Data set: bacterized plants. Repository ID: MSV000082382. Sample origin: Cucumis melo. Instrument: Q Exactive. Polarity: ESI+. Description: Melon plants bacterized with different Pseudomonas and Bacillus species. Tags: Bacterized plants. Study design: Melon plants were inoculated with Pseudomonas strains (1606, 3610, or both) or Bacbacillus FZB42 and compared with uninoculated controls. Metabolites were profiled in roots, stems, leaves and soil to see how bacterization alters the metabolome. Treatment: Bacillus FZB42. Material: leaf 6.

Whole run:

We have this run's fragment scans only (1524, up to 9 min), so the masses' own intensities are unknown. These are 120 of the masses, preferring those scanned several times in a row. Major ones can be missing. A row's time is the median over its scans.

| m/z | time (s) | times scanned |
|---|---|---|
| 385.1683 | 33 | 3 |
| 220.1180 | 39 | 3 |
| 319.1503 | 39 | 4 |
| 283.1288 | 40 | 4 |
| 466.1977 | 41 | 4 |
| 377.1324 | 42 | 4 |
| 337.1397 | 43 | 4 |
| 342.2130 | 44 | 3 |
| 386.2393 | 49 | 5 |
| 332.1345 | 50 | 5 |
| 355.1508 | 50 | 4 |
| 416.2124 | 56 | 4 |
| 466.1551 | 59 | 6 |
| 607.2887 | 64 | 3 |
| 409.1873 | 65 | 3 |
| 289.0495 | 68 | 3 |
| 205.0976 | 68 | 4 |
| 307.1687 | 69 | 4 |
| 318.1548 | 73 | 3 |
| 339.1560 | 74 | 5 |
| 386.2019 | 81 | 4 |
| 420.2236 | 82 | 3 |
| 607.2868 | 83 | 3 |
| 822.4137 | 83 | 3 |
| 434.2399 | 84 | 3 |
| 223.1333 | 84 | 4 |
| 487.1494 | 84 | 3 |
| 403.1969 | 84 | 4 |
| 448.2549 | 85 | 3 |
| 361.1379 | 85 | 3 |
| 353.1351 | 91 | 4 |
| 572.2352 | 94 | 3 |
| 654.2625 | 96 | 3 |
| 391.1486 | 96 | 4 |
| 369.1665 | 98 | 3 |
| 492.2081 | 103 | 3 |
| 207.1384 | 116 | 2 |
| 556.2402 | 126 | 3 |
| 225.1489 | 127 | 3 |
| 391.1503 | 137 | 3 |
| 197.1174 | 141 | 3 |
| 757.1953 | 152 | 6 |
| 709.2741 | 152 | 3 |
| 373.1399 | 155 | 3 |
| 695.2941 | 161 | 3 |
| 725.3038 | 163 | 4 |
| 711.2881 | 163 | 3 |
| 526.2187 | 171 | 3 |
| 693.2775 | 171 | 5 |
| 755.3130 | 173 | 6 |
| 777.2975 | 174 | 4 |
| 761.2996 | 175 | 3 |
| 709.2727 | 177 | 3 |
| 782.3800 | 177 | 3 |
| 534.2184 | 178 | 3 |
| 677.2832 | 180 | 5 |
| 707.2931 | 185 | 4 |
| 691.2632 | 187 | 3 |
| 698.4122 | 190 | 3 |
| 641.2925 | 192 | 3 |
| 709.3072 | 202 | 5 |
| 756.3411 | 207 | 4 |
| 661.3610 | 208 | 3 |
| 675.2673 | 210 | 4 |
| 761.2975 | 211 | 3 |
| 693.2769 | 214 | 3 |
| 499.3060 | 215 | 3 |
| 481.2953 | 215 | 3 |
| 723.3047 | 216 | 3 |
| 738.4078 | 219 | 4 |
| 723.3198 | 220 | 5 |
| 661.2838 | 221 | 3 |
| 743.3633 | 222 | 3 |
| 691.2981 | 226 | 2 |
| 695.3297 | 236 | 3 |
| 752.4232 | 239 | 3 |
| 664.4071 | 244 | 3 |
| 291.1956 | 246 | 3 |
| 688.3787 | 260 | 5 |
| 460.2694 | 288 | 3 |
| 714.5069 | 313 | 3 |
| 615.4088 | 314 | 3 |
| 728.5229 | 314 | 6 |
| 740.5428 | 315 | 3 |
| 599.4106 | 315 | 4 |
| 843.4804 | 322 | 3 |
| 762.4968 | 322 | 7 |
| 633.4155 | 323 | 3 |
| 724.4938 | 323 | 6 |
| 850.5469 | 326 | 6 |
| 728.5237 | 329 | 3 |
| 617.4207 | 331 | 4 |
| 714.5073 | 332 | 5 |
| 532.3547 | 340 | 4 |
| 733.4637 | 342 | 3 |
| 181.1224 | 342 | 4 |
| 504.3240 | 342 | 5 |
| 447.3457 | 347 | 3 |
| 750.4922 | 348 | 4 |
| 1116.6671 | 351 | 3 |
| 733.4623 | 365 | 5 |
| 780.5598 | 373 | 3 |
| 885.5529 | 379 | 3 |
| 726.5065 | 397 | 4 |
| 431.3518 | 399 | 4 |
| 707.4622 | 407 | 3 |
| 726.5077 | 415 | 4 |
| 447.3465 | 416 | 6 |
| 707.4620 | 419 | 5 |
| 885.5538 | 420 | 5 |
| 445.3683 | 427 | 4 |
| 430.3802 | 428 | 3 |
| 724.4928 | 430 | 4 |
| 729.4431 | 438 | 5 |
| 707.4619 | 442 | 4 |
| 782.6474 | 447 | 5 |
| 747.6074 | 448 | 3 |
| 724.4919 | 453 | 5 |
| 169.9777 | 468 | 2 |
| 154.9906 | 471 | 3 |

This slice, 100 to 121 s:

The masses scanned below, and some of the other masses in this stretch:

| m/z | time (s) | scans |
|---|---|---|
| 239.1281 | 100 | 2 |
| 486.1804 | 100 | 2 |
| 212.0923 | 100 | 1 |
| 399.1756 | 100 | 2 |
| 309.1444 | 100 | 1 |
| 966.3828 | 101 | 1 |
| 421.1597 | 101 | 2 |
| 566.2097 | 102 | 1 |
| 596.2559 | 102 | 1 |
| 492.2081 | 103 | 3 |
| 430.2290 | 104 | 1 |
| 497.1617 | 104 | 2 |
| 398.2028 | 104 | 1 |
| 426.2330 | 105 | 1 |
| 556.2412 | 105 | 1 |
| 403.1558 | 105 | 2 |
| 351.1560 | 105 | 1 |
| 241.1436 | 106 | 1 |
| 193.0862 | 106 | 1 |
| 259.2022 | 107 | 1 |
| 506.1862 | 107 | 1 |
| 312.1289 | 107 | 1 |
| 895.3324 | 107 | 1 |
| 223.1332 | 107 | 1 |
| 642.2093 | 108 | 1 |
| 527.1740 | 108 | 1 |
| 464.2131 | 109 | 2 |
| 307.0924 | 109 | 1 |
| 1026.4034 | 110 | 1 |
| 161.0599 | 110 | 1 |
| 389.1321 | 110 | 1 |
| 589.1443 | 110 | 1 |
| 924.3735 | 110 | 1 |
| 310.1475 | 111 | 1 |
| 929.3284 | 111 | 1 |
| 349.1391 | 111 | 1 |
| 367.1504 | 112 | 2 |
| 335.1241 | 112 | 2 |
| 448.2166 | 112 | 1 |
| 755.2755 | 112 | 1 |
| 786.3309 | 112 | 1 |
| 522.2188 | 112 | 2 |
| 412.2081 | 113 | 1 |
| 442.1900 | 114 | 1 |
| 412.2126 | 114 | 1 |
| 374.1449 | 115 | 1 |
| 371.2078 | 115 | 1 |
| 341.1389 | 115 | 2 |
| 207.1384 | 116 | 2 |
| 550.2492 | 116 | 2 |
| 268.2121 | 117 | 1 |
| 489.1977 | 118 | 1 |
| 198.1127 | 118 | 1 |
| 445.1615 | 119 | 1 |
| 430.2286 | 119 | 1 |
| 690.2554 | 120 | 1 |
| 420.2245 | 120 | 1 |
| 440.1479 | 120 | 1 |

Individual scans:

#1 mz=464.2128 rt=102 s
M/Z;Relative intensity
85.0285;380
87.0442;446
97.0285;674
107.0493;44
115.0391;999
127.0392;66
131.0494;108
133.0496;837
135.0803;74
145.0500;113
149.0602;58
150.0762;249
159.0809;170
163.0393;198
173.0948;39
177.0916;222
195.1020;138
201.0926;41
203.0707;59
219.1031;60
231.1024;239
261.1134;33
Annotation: Ion formula C20H34NO11+; adduct and structure open. Estimated probability 1.00.
Peaks:
  85.0285: C4H5O2+
  87.0442: C4H7O2+
  97.0285: C5H5O2+
  107.0493: C7H7O+
  115.0391: C5H7O3+
  127.0392: C6H7O3+
  131.0494: C9H7O+
  133.0496: C5H9O4+
  135.0803: C9H11O+
  145.0500: C6H9O4+
  149.0602: C9H9O2+
  150.0762: C5H12NO4+
  159.0809: C11H11O+
  163.0393: C9H7O3+
  177.0916: C11H13O2+
  195.1020: C11H15O3+
  203.0707: C12H11O3+
  231.1024: C14H15O3+

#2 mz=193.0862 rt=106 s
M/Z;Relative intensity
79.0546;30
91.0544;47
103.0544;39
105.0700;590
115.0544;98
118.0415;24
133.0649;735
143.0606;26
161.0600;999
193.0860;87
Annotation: Ion formula C11H13O3+; adduct and structure open. Estimated probability 1.00. Class: Phenols.
Peaks:
  91.0544: C7H7+
  105.0700: C8H9+ (C3H4O3 lost)
  115.0544: C9H7+ (C2H6O3 lost)
  133.0649: C9H9O+ (C2H4O2 lost)
  161.0600: C10H9O2+ (CH4O lost)
  193.0860: precursor

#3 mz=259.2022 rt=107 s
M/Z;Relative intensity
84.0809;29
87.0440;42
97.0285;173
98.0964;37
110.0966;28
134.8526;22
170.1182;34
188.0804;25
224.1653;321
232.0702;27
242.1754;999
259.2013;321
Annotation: Ion formula C13H27N2O3+; adduct and structure open. Estimated probability 0.99.
Peaks:
  87.0440: C4H7O2+
  97.0285: C5H5O2+
  224.1653: C13H22NO2+ (H2O + NH3 lost)
  242.1754: C13H24NO3+ (NH3 lost)
  259.2013: precursor
Candidates for C13H26N2O3 [M+H]+, with the chance of each:
  NCCCCNC(=O)CCCCCCCC(=O)O (in silico) 0.09
  9,13-diamino-8-oxotridecanoic acid, NCCCCC(N)C(=O)CCCCCCC(=O)O 0.05
  other 0.86

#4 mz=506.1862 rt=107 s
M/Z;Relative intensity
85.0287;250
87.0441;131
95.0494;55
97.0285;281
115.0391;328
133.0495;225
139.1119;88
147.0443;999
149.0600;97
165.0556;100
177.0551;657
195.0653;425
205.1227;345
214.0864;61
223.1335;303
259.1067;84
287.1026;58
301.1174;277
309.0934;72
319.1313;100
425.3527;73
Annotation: C21H32NO13+; most likely C21H28O13 as [M+NH4]+. No structure assigned. Estimated probability 0.96.
Peaks:
  85.0287: C4H5O2+
  87.0441: C4H7O2+
  95.0494: C6H7O+
  97.0285: C5H5O2+
  115.0391: C5H7O3+
  133.0495: C5H9O4+
  139.1119: C9H15O+
  147.0443: C9H7O2+
  149.0600: C9H9O2+
  165.0556: C9H9O3+
  177.0551: C10H9O3+
  195.0653: C10H11O4+
  205.1227: C13H17O2+
  214.0864: C13H12NO2+
  223.1335: C13H19O3+

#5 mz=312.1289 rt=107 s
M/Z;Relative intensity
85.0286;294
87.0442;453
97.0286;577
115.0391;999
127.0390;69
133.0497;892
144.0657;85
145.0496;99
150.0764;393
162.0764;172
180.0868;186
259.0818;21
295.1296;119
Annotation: Precursor loses C5H8O4 to 180.0868, C6H10O5 to 150.0764. By mass alone: 162.0764 C6H12NO4+, 150.0764 C5H12NO4+, 144.0657 C6H10NO3+, 115.0391 C5H7O3+, 97.0286 C5H5O2+, 87.0442 C4H7O2+, 85.0286 C4H5O2+.

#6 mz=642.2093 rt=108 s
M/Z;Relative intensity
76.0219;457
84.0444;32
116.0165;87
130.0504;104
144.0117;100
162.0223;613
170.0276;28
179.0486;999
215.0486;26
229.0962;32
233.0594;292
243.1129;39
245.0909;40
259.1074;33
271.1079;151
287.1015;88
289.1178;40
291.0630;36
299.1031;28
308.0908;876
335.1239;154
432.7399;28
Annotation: Tentative composition C26H36N5O12S+. Estimated probability 0.62. Class: Carboxylic acids and derivatives.
Peaks:
  76.0219: C2H6NS+
  116.0165: C4H6NOS+
  130.0504: C5H8NO3+
  144.0117: C5H6NO2S+
  162.0223: C5H8NO3S+

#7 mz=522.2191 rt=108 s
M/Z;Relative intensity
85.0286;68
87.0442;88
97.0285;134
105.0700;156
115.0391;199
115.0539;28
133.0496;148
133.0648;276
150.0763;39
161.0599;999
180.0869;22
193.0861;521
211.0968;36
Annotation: C22H36NO13+; most likely C22H32O13 as [M+NH4]+. No structure assigned. Estimated probability 1.00. Class: Organooxygen compounds.
Peaks:
  85.0286: C4H5O2+
  87.0442: C4H7O2+
  97.0285: C5H5O2+
  105.0700: C8H9+
  115.0391: C5H7O3+
  133.0496: C5H9O4+
  133.0648: C9H9O+
  161.0599: C10H9O2+
  193.0861: C11H13O3+
Candidates for C22H32O13 [M+NH4]+, with the chance of each:
  Tinosinen, COc1cc(C=CCO)cc(OC)c1OC1OC(CO)C(O)C(OC2OCC(O)(CO)C2O)C1O 0.28
  COc1cc(C=CCO)cc(OC)c1OC1OC(CO)C(O)C(O)C1OC1OCC(O)(CO)C1O 0.19
  COc1cc(C=CCO)cc(OC2OC(CO)C(O)C(O)C2OC2OCC(O)(CO)C2O)c1OC 0.05
  COc1cc(C=CCO)cc(OC)c1OC1OCC(O)(COC2OC(CO)C(O)C(O)C2O)C1O 0.05
  COc1cc(C=CCO)cc(OC)c1OC1OC(COC2OCC(O)(CO)C2O)C(O)C(O)C1O 0.05
  other 0.38

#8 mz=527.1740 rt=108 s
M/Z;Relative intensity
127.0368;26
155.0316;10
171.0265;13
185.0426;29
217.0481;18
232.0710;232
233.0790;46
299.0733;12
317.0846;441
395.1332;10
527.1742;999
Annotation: Comes out with scan 7, and the two masses fit one molecule, C22H32O13, as [M+NH4]+ there and [M+Na]+ here. So this ion is probably C22H32NaO13+.
Peaks:
  127.0368: C4H8NaO3+
  185.0426: C6H10NaO5+
  217.0481: C10H10NaO4+
  232.0710: C11H13NaO4+•
  233.0790: C11H14NaO4+
  317.0846: C11H18NaO9+
  527.1742: precursor

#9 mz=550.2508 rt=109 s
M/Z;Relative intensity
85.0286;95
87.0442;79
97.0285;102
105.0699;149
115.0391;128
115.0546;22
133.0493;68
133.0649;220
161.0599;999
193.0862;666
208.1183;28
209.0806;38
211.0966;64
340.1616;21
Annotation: C24H40NO13+; most likely C24H36O13 as [M+NH4]+. No structure assigned. Estimated probability 0.98.
Peaks:
  85.0286: C4H5O2+
  87.0442: C4H7O2+
  97.0285: C5H5O2+
  105.0699: C8H9+
  115.0391: C5H7O3+
  133.0493: C5H9O4+
  133.0649: C9H9O+
  161.0599: C10H9O2+
  193.0862: C11H13O3+
  211.0966: C11H15O4+

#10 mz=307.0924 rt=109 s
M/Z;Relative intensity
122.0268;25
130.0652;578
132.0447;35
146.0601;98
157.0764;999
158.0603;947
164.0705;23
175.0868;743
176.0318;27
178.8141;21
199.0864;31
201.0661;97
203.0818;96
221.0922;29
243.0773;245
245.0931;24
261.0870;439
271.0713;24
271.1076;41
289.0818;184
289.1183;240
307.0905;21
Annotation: C14H15N2O6+; most likely C14H14N2O6 as [M+H]+. No structure assigned. Estimated probability 0.98.
Peaks:
  130.0652: C9H8N+
  146.0601: C9H8NO+
  157.0764: C10H9N2+
  158.0603: C10H8NO+
  175.0868: C10H11N2O+
  201.0661: C11H9N2O2+
  203.0818: C11H11N2O2+
  243.0773: C13H11N2O3+ (CH2O2 + H2O lost)
  261.0870: C13H13N2O4+ (CH2O2 lost)
  289.0818: C14H13N2O5+ (H2O lost)
  307.0905: precursor

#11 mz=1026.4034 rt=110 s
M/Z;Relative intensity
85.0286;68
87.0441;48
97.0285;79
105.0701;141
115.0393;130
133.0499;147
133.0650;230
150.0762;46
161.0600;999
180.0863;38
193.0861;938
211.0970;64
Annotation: Appears at about the same time as scan 7, and together they fit one molecule, C22H32O13, as [M+NH4]+ there and [2M+NH4]+ here. So this ion is probably C44H68NO26+.
Peaks:
  85.0286: C4H5O2+
  87.0441: C4H7O2+
  97.0285: C5H5O2+
  105.0701: C8H9+
  115.0393: C5H7O3+
  133.0499: C5H9O4+
  133.0650: C9H9O+
  150.0762: C5H12NO4+
  161.0600: C10H9O2+
  193.0861: C11H13O3+
  211.0970: C11H15O4+

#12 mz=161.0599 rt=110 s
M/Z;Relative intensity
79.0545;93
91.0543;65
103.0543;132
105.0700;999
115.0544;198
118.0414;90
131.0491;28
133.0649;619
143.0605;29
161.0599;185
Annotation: Ion formula C10H9O2+; adduct and structure open. Estimated probability 1.00.
Peaks:
  79.0545: C6H7+ (C4H2O2 lost)
  91.0543: C7H7+ (C3H2O2 lost)
  103.0543: C8H7+ (C2H2O2 lost)
  105.0700: C8H9+ (C2O2 lost)
  115.0544: C9H7+ (CH2O2 lost)
  133.0649: C9H9O+ (CO lost)
  161.0599: precursor

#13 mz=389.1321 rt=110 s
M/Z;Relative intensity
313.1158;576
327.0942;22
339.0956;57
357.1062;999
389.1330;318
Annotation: C17H22N2NaO7+; most likely C17H22N2O7 as [M+Na]+. No structure assigned. Another ion of the same compound would help confirm this. Estimated probability 0.92.
Peaks:
  313.1158: C15H18N2NaO4+ (C2H4O3 lost)
  357.1062: C16H18N2NaO6+ (CH4O lost)
  389.1330: precursor

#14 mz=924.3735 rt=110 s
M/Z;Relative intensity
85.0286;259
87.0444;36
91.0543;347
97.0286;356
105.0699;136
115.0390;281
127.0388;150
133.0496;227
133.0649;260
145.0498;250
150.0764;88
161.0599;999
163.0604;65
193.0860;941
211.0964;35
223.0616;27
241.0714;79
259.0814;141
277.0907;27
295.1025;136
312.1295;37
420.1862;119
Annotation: By mass alone: 163.0604 C6H11O5+, 150.0764 C5H12NO4+, 145.0498 C6H9O4+, 115.0390 C5H7O3+, 105.0699 C8H9+, 97.0286 C5H5O2+, 91.0543 C7H7+, 85.0286 C4H5O2+. Possible markers: 91.0543 (benzyl or tropylium).

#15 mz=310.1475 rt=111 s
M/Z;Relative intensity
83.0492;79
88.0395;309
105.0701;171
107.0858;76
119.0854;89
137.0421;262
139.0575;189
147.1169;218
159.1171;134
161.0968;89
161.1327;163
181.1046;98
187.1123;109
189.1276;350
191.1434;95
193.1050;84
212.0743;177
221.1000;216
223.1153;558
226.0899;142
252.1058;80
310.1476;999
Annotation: Ion formula C16H24NO3S+; adduct and structure open. Estimated probability 0.97.
Peaks:
  83.0492: C5H7O+
  88.0395: C3H6NO2+
  105.0701: C8H9+
  107.0858: C8H11+
  119.0854: C9H11+
  137.0421: C8H9S+
  139.0575: C8H11S+
  147.1169: C11H15+
  159.1171: C12H15+
  161.0968: C11H13O+
  161.1327: C12H17+
  181.1046: C11H17S+
  187.1123: C13H15O+
  189.1276: C13H17O+
  191.1434: C13H19O+
  193.1050: C12H17S+
  212.0743: C10H14NO2S+ (C6H10O lost)
  221.1000: C13H17OS+ (C3H7NO2 lost)
  223.1153: C13H19OS+ (C3H5NO2 lost)
  226.0899: C11H16NO2S+ (C5H8O lost)
  252.1058: C13H18NO2S+ (C3H6O lost)
  310.1476: precursor

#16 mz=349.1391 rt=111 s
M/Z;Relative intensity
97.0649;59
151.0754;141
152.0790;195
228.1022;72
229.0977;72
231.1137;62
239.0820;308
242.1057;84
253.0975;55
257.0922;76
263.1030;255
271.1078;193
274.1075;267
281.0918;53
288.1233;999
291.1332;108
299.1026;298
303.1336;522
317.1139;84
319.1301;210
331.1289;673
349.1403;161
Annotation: C17H21N2O6+; most likely C17H20N2O6 as [M+H]+. No structure assigned. Estimated probability 0.74.
Peaks:
  97.0649: C6H9O+
  151.0754: C9H11O2+
  228.1022: C14H14NO2+
  229.0977: C13H13N2O2+
  231.1137: C13H15N2O2+
  239.0820: C14H11N2O2+
  253.0975: C15H13N2O2+
  257.0922: C14H13N2O3+ (C3H8O3 lost)
  263.1030: C13H15N2O4+ (C4H6O2 lost)
  271.1078: C15H15N2O3+ (C2H6O3 lost)
  274.1075: C15H16NO4+ (C2H5NO2 lost)
  281.0918: C16H13N2O3+
  288.1233: C16H18NO4+ (CH3NO2 lost)
  291.1332: C15H19N2O4+ (C2H2O2 lost)
  299.1026: C16H15N2O4+
  303.1336: C16H19N2O4+ (CH2O2 lost)
  317.1139: C16H17N2O5+ (CH4O lost)
  319.1301: C16H19N2O5+ (CH2O lost)
  331.1289: C17H19N2O5+ (H2O lost)
  349.1403: precursor

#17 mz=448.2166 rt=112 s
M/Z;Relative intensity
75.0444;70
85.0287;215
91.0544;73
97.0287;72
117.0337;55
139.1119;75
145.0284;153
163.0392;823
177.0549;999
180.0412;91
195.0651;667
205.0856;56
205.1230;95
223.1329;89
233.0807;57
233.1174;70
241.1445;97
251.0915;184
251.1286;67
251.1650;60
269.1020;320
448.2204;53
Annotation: Tentative composition C20H34NO10+. This scan alone may not settle the call. Estimated probability 0.67.
Peaks:
  75.0444: C3H7O2+
  85.0287: C4H5O2+
  91.0544: C7H7+
  97.0287: C5H5O2+
  117.0337: C8H5O+
  139.1119: C9H15O+
  145.0284: C9H5O2+
  163.0392: C9H7O3+
  177.0549: C10H9O3+
  195.0651: C10H11O4+
  205.0856: C12H13O3+
  205.1230: C13H17O2+
  223.1329: C13H19O3+
  233.0807: C13H13O4+
  233.1174: C14H17O3+
  241.1445: C13H21O4+
  251.1286: C14H19O4+
  251.1650: C15H23O3+
  269.1020: C13H17O6+
  448.2204: precursor

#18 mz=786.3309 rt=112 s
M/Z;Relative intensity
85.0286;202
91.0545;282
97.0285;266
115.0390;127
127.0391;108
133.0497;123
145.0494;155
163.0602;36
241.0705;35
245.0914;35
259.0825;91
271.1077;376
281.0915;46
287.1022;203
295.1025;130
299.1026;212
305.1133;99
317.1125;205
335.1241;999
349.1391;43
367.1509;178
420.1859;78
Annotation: By mass alone: 133.0497 C5H9O4+, 127.0391 C6H7O3+, 115.0390 C5H7O3+, 97.0285 C5H5O2+, 91.0545 C7H7+, 85.0286 C4H5O2+. Possible markers: 91.0545 (benzyl or tropylium).

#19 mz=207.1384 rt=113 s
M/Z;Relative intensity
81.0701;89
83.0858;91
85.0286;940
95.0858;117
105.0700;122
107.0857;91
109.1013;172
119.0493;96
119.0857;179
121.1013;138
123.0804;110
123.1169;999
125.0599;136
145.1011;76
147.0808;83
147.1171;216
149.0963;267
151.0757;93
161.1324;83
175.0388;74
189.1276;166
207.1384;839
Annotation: Ion formula C13H19O2+; adduct and structure open. Estimated probability 0.99.
Peaks:
  81.0701: C6H9+
  83.0858: C6H11+
  85.0286: C4H5O2+
  95.0858: C7H11+
  105.0700: C8H9+
  107.0857: C8H11+
  109.1013: C8H13+ (C5H6O2 lost)
  119.0493: C8H7O+ (C5H12O lost)
  119.0857: C9H11+ (C4H8O2 lost)
  121.1013: C9H13+ (C4H6O2 lost)
  123.0804: C8H11O+ (C5H8O lost)
  123.1169: C9H15+ (C4H4O2 lost)
  125.0599: C7H9O2+ (C6H10 lost)
  145.1011: C11H13+ (C2H6O2 lost)
  147.0808: C10H11O+ (C3H8O lost)
  147.1171: C11H15+ (C2H4O2 lost)
  149.0963: C10H13O+ (C3H6O lost)
  151.0757: C9H11O2+ (C4H8 lost)
  161.1324: C12H17+ (CH2O2 lost)
  189.1276: C13H17O+ (H2O lost)
  207.1384: precursor

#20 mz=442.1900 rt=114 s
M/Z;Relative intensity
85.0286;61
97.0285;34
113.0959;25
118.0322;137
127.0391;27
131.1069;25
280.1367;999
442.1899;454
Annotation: Precursor loses C6H10O5 to 280.1367. Tentative formulas, best first: C21H32NO7S+ 0.56. Under C21H32NO7S+: peaks explained: 280.1367 C15H22NO2S+, 85.0286 C4H5O2+.

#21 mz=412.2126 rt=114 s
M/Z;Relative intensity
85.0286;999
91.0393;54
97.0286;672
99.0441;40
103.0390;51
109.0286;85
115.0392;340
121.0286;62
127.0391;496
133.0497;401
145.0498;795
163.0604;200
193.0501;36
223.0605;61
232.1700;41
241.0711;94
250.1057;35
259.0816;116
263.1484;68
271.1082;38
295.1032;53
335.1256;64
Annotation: Tentative formulas, best first: C24H30NO5+ 0.71. Under C24H30NO5+: peaks explained: 232.1700 C15H22NO+, 223.0605 C11H11O5+, 163.0604 C6H11O5+, 145.0498 C6H9O4+, 133.0497 C5H9O4+, 127.0391 C6H7O3+, 121.0286 C7H5O2+, 115.0392 C5H7O3+, 109.0286 C6H5O2+, 103.0390 C4H7O3+, 99.0441 C5H7O2+, 97.0286 C5H5O2+, 91.0393 C3H7O3+, 85.0286 C4H5O2+.

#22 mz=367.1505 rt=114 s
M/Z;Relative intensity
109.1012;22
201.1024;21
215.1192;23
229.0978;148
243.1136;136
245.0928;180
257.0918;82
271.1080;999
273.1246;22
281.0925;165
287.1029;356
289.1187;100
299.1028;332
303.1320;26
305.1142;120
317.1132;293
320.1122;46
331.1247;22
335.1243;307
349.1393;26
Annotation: Comes out with scan 13, and together they fit one molecule, C17H22N2O7, as [M+Na]+ there and [M+H]+ here. That would make the ion C17H23N2O7+.
Peaks:
  229.0978: C13H13N2O2+
  243.1136: C14H15N2O2+
  245.0928: C13H13N2O3+
  257.0918: C14H13N2O3+
  271.1080: C15H15N2O3+
  281.0925: C16H13N2O3+
  287.1029: C15H15N2O4+
  289.1187: C15H17N2O4+ (C2H6O3 lost)
  299.1028: C16H15N2O4+
  305.1142: C15H17N2O5+ (C2H6O2 lost)
  317.1132: C16H17N2O5+
  320.1122: C16H18NO6+ (CH5NO lost)
  335.1243: C16H19N2O6+ (CH4O lost)

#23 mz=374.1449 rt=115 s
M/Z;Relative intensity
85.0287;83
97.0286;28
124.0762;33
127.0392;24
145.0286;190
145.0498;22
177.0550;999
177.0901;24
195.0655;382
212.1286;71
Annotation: Tentatively COc1cc(C=CC(=O)O)ccc1OC1OC(CO)C(O)C(O)C1O or a related isomer (C16H20O9, [M+NH4]+). Estimated probability 0.61. Class: Organooxygen compounds.
Peaks:
  85.0287: C4H5O2+
  145.0286: C9H5O2+
  177.0550: C10H9O3+
  195.0655: C10H11O4+
  212.1286: C11H18NO3+

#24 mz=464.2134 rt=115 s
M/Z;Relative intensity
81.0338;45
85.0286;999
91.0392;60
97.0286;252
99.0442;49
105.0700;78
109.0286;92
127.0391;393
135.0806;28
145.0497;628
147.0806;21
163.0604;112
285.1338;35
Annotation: C20H34NO11+; most likely C20H30O11 as [M+NH4]+. No structure assigned. Estimated probability 1.00.
Peaks:
  81.0338: C5H5O+
  85.0286: C4H5O2+
  91.0392: C3H7O3+
  97.0286: C5H5O2+
  99.0442: C5H7O2+
  105.0700: C8H9+
  109.0286: C6H5O2+
  127.0391: C6H7O3+
  145.0497: C6H9O4+
  163.0604: C6H11O5+
Candidates for C20H30O11 [M+NH4]+, with the chance of each:
  OCC1OC(OCC2OC(OCCc3ccccc3)C(O)C(O)C2O)C(O)C(O)C1O 0.13
  Phenethyl sophoroside, OCC1OC(OC2C(OCCc3ccccc3)OC(CO)C(O)C2O)C(O)C(O)C1O 0.07
  other 0.80

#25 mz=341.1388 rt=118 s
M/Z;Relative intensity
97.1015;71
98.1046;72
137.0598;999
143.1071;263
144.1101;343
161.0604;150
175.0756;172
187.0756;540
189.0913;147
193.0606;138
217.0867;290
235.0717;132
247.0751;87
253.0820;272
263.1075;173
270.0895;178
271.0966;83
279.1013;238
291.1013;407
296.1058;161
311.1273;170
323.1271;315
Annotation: Ion formula C20H21O5+; adduct and structure open. Estimated probability 1.00.
Peaks:
  97.1015: C7H13+
  137.0598: C8H9O2+
  143.1071: C8H15O2+
  161.0604: C10H9O2+
  175.0756: C11H11O2+
  187.0756: C12H11O2+
  189.0913: C12H13O2+
  217.0867: C13H13O3+
  247.0751: C17H11O2+
  263.1075: C18H15O2+ (C2H6O3 lost)
  270.0895: C16H14O4+•
  271.0966: C16H15O4+ (C4H6O lost)
  279.1013: C18H15O3+ (C2H6O2 lost)
  291.1013: C19H15O3+
  296.1058: C18H16O4+•
  311.1273: C19H19O4+ (CH2O lost)
  323.1271: C20H19O4+ (H2O lost)

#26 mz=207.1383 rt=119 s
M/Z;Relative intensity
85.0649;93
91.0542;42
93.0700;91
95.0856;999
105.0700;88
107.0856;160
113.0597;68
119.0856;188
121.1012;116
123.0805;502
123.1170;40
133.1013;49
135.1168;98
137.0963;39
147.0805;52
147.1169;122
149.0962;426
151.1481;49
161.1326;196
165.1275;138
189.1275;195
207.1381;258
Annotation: Ion formula C13H19O2+; adduct and structure open. Estimated probability 1.00.
Peaks:
  85.0649: C5H9O+
  91.0542: C7H7+
  93.0700: C7H9+
  95.0856: C7H11+
  105.0700: C8H9+
  107.0856: C8H11+
  113.0597: C6H9O2+ (C7H10 lost)
  119.0856: C9H11+ (C4H8O2 lost)
  121.1012: C9H13+ (C4H6O2 lost)
  123.0805: C8H11O+ (C5H8O lost)
  133.1013: C10H13+ (C3H6O2 lost)
  135.1168: C10H15+ (C3H4O2 lost)
  147.0805: C10H11O+ (C3H8O lost)
  147.1169: C11H15+ (C2H4O2 lost)
  149.0962: C10H13O+ (C3H6O lost)
  151.1481: C11H19+ (C2O2 lost)
  161.1326: C12H17+ (CH2O2 lost)
  165.1275: C11H17O+ (C2H2O lost)
  189.1275: C13H17O+ (H2O lost)
  207.1381: precursor

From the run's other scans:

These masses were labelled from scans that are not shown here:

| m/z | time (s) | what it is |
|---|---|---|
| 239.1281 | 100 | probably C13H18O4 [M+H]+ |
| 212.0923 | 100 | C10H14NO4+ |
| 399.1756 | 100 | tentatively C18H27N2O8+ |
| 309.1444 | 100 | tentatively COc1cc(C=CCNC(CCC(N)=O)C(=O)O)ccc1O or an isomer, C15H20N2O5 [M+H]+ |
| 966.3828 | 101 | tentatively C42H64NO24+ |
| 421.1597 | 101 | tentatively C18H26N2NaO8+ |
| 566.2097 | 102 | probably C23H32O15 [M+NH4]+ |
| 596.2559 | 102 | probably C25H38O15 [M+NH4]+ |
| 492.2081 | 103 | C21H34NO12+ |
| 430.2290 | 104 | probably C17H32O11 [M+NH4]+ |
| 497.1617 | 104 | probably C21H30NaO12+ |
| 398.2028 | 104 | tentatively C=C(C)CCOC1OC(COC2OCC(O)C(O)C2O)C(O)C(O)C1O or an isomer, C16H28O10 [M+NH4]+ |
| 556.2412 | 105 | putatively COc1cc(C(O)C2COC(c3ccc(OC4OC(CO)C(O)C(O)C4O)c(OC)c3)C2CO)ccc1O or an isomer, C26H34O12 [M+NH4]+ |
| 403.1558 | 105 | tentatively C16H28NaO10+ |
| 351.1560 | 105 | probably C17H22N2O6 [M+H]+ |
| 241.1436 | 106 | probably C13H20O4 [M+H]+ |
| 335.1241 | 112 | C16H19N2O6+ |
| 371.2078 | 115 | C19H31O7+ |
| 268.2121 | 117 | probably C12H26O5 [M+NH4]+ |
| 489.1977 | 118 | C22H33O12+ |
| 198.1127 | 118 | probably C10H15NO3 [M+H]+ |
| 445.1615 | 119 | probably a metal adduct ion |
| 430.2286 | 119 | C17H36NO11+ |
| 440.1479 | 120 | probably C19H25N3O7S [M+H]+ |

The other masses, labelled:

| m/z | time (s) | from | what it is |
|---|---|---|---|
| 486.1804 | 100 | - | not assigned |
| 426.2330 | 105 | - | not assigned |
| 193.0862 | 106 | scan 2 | C11H13O3+ |
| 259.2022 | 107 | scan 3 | C13H27N2O3+ |
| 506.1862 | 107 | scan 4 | probably C21H28O13 [M+NH4]+ |
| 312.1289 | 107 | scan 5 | not assigned |
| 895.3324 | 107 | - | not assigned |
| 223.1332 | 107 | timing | probably [M+H-H2O]+ of the molecule that gives 241.1436 (C13H20O4) |
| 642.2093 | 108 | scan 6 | tentatively C26H36N5O12S+ |
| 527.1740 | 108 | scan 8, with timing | probably [M+Na]+ of the molecule that gives 522.2188 (C22H32O13) |
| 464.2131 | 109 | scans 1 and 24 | probably C20H30O11 [M+NH4]+ |
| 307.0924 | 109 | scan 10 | probably C14H14N2O6 [M+H]+ |
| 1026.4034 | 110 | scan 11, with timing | probably [2M+NH4]+ of the molecule that gives 522.2188 (C22H32O13) |
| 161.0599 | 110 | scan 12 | C10H9O2+ |
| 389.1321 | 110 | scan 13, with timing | probably [M+Na]+ of the molecule that gives 367.1504 (C17H22N2O7) |
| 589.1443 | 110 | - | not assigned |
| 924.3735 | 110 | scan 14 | not assigned |
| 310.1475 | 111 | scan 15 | C16H24NO3S+ |
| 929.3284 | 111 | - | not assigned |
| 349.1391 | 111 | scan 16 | probably C17H20N2O6 [M+H]+ |
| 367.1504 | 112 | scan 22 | probably C17H22N2O7 [M+H]+ |
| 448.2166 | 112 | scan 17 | tentatively C20H34NO10+ |
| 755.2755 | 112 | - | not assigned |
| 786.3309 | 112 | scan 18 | not assigned |
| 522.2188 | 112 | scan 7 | probably C22H32O13 [M+NH4]+ |
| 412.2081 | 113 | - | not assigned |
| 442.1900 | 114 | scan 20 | not assigned |
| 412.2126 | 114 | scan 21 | not assigned |
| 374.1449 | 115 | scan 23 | tentatively COc1cc(C=CC(=O)O)ccc1OC1OC(CO)C(O)C(O)C1O or an isomer, C16H20O9 [M+NH4]+ |
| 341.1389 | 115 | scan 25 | C20H21O5+ |
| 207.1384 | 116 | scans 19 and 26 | C13H19O2+ |
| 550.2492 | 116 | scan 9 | probably C24H36O13 [M+NH4]+ |
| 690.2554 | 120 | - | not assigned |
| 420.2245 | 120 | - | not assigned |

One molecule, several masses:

- At 106 s, 2 masses probably come from one molecule, C13H20O4: 241.1436 [M+H]+ and 223.1332 [M+H-H2O]+.
- At 112 s, 2 masses probably come from one molecule, C17H22N2O7: 367.1504 [M+H]+ and 389.1321 [M+Na]+.
- At 112 s, 3 masses probably come from one molecule, C22H32O13: 522.2188 [M+NH4]+, 527.1740 [M+Na]+ and 1026.4034 [2M+NH4]+.